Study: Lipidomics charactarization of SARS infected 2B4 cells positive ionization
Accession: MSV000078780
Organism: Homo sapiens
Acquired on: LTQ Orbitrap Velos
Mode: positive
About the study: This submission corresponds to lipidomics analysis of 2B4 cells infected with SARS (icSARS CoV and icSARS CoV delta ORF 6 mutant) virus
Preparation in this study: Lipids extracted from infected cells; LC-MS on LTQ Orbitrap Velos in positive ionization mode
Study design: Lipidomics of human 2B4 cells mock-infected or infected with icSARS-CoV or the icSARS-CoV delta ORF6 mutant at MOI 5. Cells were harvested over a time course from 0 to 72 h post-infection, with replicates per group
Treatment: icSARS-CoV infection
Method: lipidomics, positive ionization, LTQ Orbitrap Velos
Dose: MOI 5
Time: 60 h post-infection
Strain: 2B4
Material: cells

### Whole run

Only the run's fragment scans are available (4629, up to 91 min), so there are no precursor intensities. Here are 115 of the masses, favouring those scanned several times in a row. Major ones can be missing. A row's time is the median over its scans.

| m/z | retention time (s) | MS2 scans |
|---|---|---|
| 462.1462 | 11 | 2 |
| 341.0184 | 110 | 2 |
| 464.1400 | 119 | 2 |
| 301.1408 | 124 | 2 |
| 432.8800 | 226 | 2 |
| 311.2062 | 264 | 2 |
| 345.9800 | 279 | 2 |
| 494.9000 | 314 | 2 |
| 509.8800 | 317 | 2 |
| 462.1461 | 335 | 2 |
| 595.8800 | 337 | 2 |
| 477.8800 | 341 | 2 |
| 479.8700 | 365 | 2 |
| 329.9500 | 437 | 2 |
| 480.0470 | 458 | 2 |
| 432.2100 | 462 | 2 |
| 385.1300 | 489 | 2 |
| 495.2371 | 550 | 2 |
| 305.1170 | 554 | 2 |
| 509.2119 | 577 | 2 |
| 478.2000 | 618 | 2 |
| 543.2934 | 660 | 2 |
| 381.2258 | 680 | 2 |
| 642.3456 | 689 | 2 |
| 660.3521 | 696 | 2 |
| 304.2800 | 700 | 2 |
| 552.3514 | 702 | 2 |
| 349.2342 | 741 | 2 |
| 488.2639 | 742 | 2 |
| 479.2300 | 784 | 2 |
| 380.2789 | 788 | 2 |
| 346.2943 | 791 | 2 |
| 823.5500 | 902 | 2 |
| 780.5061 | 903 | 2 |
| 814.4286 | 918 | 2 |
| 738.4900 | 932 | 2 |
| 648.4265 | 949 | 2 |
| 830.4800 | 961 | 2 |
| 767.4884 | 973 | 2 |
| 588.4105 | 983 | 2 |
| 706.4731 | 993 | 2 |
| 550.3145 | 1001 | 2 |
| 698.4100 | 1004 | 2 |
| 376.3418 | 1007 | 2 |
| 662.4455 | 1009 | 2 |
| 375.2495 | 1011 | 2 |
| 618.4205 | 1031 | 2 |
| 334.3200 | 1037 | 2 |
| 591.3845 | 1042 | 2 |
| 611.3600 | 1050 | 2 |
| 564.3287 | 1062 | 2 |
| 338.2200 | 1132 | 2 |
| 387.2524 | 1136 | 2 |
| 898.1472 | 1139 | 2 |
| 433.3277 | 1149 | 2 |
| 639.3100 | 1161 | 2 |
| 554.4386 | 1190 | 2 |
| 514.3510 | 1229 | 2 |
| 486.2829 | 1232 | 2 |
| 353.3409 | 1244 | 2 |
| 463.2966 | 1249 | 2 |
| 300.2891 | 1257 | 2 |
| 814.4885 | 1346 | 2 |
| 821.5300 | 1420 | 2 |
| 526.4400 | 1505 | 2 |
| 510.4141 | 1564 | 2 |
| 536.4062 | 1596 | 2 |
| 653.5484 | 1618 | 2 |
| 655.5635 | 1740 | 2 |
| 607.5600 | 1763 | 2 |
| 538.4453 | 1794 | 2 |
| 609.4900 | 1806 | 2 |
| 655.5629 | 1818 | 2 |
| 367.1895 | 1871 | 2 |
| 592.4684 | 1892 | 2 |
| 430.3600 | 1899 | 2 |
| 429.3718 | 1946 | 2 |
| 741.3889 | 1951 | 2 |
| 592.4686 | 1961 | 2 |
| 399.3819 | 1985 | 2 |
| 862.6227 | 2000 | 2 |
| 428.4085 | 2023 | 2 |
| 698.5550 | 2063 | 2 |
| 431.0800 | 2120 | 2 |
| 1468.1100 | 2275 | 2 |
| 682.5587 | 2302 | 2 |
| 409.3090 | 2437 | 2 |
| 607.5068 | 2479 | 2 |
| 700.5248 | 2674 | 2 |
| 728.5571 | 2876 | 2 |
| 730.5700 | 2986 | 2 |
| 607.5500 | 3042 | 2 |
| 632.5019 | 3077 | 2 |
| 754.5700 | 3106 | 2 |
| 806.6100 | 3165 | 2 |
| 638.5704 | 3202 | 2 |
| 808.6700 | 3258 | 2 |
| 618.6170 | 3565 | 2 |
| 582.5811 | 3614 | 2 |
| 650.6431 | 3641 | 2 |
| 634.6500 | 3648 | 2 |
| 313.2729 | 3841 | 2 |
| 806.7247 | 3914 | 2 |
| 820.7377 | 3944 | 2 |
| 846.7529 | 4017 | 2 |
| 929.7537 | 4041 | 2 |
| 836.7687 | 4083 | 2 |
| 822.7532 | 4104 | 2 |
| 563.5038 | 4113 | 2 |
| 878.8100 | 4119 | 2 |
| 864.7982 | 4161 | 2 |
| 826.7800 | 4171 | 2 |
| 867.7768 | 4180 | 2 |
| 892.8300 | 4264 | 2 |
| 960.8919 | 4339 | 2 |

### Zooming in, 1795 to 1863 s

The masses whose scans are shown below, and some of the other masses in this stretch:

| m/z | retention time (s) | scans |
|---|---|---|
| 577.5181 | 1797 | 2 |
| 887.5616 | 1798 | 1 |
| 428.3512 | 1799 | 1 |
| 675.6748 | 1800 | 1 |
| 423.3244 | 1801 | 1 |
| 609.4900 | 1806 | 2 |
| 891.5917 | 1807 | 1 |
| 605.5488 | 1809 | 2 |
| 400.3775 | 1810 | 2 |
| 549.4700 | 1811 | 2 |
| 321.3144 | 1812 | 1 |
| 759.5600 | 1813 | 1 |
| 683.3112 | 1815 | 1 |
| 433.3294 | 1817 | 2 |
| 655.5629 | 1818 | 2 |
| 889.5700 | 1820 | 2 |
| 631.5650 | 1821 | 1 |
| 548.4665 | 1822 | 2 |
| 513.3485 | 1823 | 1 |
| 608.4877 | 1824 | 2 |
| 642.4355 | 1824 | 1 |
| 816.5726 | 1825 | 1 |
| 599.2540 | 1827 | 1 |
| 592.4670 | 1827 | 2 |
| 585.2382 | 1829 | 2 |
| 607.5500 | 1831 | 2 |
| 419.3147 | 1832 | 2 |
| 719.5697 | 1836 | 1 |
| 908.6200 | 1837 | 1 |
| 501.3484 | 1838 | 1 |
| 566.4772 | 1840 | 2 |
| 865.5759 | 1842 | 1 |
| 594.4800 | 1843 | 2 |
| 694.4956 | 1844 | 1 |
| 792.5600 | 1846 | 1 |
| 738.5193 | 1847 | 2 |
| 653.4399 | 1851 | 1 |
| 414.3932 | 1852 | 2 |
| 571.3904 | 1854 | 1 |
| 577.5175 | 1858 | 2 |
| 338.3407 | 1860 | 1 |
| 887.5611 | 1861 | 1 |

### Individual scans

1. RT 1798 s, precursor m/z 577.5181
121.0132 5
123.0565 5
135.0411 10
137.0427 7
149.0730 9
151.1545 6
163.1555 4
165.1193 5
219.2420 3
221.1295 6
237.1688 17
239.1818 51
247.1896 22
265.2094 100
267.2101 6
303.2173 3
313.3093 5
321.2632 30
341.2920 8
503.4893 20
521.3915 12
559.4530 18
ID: Composition C37H69O4+; not identified further. This scan alone may not settle the call.

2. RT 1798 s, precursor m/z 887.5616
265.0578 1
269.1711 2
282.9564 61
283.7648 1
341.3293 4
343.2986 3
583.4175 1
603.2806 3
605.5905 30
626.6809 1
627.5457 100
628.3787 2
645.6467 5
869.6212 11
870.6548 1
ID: Ion formula probably C47H84O13P+. This scan alone may not settle the call.

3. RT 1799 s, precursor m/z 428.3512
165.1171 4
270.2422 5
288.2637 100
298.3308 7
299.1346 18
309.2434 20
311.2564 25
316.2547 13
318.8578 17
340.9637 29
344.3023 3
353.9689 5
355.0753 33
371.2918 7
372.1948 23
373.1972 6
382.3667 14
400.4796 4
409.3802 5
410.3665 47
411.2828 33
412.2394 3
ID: Ion formula probably C28H46NO2+. This scan alone may not settle the call. Some main peaks are unassigned, so the spectrum may be mixed.

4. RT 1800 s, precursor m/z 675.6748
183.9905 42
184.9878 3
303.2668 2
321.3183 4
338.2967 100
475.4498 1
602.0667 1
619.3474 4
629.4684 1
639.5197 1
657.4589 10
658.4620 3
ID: Ion formula probably C44H87N2O2+. This scan alone may not settle the call.

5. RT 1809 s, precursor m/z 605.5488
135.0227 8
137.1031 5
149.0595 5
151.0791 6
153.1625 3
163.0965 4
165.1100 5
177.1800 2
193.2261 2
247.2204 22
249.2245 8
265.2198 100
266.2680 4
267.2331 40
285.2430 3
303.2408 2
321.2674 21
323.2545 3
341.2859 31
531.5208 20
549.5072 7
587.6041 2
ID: Ion formula probably C39H73O4+.

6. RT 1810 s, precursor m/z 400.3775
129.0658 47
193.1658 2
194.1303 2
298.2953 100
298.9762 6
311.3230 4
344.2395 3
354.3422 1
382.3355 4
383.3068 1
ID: Ion formula probably C24H50NO3+. Some main peaks are unassigned, so the spectrum may be mixed.

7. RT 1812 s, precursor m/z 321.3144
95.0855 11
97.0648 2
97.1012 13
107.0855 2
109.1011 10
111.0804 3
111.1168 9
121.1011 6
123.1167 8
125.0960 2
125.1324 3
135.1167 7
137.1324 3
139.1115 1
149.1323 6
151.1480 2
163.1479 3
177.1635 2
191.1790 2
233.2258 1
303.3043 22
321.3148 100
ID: Fragment formulas: 303.3043 C22H39+, 97.1012 C7H13+, 95.0855 C7H11+. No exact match. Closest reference: Lactobacillic acid, CCCCCCC1CC1CCCCCCCCCC(=O)O ([M+H-H2O]+ 279.2682), shifted by +42.0470 (+C3H6). Ion formula C22H41O+.

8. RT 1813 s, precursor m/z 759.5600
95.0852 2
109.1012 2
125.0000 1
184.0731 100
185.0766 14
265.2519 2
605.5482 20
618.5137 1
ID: Tentative formulas, best first: C41H80N2O8P+, score 0.19. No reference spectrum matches.

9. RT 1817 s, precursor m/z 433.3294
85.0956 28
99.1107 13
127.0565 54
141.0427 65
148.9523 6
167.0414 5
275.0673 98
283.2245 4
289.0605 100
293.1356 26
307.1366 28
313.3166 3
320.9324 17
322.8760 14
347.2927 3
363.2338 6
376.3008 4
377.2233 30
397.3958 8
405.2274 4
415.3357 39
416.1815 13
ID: Ion formula probably C27H45O4+. This scan alone may not settle the call. Some main peaks are unassigned, so the spectrum may be mixed.

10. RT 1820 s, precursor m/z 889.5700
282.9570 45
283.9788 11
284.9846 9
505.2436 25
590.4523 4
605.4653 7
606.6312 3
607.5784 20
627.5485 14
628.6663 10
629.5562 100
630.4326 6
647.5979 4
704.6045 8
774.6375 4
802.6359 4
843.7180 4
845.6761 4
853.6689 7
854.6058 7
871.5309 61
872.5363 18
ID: Ion formula probably C47H84O13P+. The selected precursor is its M+2 isotope peak.

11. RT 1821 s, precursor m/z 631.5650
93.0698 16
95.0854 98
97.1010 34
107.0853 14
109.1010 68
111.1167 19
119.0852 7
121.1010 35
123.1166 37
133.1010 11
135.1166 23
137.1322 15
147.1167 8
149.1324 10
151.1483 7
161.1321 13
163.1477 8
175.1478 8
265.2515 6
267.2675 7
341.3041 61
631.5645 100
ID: Assigned product ions: 341.3041 C21H41O3+, 123.1166 C9H15+, 109.1010 C8H13+, 95.0854 C7H11+. Composition C41H75O4+; not identified further. Likely class: Glycerolipids.

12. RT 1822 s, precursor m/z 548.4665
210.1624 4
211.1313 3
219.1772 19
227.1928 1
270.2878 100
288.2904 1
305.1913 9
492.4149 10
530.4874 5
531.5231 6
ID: Ion formula probably C34H62NO4+. This scan alone may not settle the call. Some main peaks are unassigned, so the spectrum may be mixed.

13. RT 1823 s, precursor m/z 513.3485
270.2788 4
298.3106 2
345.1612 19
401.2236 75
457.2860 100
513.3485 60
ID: Neutral losses: C4H8 to 457.2860. Peaks explained: 457.2860 C28H42O3P+, 401.2236 C24H34O3P+, 345.1612 C20H26O3P+. Ion formula probably C32H50O3P+.
Chance of each structure for C32H49O3P [M+H]+: CC(C)COp1oc2c(C(C)(C)C)cc(C(C)(C)C)cc2c2cc(C(C)(C)C)cc(C(C)(C)C)c2o1, p=0.12; CCCCOp1oc2c(C(C)(C)C)cc(C(C)(C)C)cc2c2cc(C(C)(C)C)cc(C(C)(C)C)c2o1 (in silico), p=0.08; CC(C)COp1oc2c(CC(C)C)cc(CC(C)C)cc2c2cc(CC(C)C)cc(CC(C)C)c2o1, p=0.04; something else, p=0.76

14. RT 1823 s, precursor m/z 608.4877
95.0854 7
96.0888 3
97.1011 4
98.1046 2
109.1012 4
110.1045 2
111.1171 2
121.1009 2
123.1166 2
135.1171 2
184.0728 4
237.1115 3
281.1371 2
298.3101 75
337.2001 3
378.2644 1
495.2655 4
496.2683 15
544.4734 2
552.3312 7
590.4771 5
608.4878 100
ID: Ion formula probably C36H66NO6+. This scan alone may not settle the call.

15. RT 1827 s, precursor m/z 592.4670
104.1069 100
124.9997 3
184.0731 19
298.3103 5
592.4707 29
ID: Fragments: 184.0731 C5H15NO4P+, 104.1069 C5H14NO+. Likely formula C32H66NO6P ([M+H]+, ion C32H67NO6P+). Likely class: Glycerophospholipids.

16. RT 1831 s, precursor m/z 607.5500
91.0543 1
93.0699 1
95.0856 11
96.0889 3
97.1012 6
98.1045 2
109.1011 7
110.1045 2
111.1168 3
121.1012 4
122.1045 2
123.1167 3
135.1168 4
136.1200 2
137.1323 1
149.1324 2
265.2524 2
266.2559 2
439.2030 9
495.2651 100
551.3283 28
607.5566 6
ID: Fragments with one fitting formula: 109.1011 C8H13+, 97.1012 C7H13+, 95.0856 C7H11+. Formula: undetermined. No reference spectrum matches.

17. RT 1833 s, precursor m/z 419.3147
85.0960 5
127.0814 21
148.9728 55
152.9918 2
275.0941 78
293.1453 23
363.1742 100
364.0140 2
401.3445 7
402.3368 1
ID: Ion formula probably C26H43O4+. Some main peaks are unassigned, so the spectrum may be mixed.

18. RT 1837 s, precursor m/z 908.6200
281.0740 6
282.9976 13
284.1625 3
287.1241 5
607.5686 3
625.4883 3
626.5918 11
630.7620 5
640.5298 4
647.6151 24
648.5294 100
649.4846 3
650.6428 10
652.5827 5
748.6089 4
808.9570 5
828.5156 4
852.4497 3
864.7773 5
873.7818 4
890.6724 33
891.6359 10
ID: Fragments: 650.6428 C42H84NO3+, 648.5294 C36H75NO6P+, 287.1241 C10H24O7P+. Ion formula probably C47H91NO13P+.

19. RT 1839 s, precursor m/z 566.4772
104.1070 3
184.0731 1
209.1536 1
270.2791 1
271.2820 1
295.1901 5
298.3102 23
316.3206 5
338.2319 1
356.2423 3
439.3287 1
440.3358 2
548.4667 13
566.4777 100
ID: Peaks explained: 548.4667 C34H62NO4+, 298.3102 C19H40NO+. Best formula C34H63NO5 as [M+H]+; not identified further.

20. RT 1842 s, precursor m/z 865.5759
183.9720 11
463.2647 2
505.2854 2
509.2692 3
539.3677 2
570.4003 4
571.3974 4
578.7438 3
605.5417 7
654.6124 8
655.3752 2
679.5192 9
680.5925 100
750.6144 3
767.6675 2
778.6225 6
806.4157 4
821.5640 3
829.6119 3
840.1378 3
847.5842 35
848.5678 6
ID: Likely the lipid PI 36:1 (C45H85O13P, [M+H]+). Another ion of the same compound would help confirm this.

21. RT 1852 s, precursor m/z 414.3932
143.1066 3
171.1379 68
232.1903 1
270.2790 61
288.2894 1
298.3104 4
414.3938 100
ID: Assigned product ions: 298.3104 C19H40NO+, 270.2790 C17H36NO+, 171.1379 C10H19O2+, 143.1066 C8H15O2+. Composition C25H52NO3+; not identified further.

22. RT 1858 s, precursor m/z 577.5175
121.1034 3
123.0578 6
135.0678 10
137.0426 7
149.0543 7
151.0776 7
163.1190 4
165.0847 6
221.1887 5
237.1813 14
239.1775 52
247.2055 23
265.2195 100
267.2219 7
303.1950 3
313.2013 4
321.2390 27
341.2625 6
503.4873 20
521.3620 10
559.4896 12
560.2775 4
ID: Composition C37H69O4+; not identified further. This scan alone may not settle the call.

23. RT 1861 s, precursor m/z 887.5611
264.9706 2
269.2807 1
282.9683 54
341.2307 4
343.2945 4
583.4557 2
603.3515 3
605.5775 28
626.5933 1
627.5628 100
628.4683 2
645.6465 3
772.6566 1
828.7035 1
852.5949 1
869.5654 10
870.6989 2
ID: Likely formula C47H83O13P ([M+H]+, ion C47H84O13P+). This scan alone may not settle the call.

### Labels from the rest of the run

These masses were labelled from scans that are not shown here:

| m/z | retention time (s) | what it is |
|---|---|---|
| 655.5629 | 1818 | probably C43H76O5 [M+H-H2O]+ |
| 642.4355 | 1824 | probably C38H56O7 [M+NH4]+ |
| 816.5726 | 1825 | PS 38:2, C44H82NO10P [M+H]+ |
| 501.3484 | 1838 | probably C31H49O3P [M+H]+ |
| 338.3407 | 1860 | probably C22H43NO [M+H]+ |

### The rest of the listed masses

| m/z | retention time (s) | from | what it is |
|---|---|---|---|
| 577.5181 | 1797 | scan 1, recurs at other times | probably C37H69O4+ (perhaps background, or a peak's tail) |
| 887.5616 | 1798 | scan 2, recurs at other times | tentatively C47H84O13P+ (perhaps background, or a peak's tail) |
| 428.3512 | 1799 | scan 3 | tentatively C28H46NO2+ (the spectrum may be mixed) |
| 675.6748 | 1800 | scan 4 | tentatively C44H87N2O2+ |
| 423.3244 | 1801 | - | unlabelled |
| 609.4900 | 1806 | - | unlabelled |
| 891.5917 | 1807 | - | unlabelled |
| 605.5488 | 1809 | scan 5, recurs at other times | tentatively C39H73O4+ (perhaps background, or a peak's tail) |
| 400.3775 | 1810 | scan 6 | tentatively C24H50NO3+ (the spectrum may be mixed) |
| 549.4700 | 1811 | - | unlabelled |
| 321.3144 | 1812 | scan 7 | C22H41O+ |
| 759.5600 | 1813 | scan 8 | unlabelled |
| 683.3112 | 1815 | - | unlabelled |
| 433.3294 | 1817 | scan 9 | tentatively C27H45O4+ (the spectrum may be mixed) |
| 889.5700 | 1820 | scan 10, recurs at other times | perhaps an isotope peak of C47H84O13P+ (perhaps background, or a peak's tail) |
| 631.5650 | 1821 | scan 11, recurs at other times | C41H75O4+ (perhaps background, or a peak's tail) |
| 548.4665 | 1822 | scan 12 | tentatively C34H62NO4+ (the spectrum may be mixed) |
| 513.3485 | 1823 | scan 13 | tentatively C32H50O3P+ |
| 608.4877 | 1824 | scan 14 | tentatively C36H66NO6+ |
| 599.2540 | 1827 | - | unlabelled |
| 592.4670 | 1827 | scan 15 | probably C32H66NO6P [M+H]+ |
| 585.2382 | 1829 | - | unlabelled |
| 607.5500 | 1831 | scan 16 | unlabelled |
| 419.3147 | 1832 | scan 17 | tentatively C26H43O4+ (the spectrum may be mixed) |
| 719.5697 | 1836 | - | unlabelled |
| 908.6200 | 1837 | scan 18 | tentatively C47H91NO13P+ |
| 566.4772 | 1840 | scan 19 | probably C34H63NO5 [M+H]+ |
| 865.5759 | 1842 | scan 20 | likely PI 36:1, C45H85O13P [M+H]+ |
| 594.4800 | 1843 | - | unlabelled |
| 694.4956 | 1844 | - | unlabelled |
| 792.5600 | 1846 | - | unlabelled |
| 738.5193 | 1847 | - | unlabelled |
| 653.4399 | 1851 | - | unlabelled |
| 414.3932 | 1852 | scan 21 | C25H52NO3+ |
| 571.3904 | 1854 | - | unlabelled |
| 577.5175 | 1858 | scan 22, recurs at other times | probably C37H69O4+ (perhaps background, or a peak's tail) |
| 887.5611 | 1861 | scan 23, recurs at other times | probably C47H83O13P [M+H]+ (perhaps background, or a peak's tail) |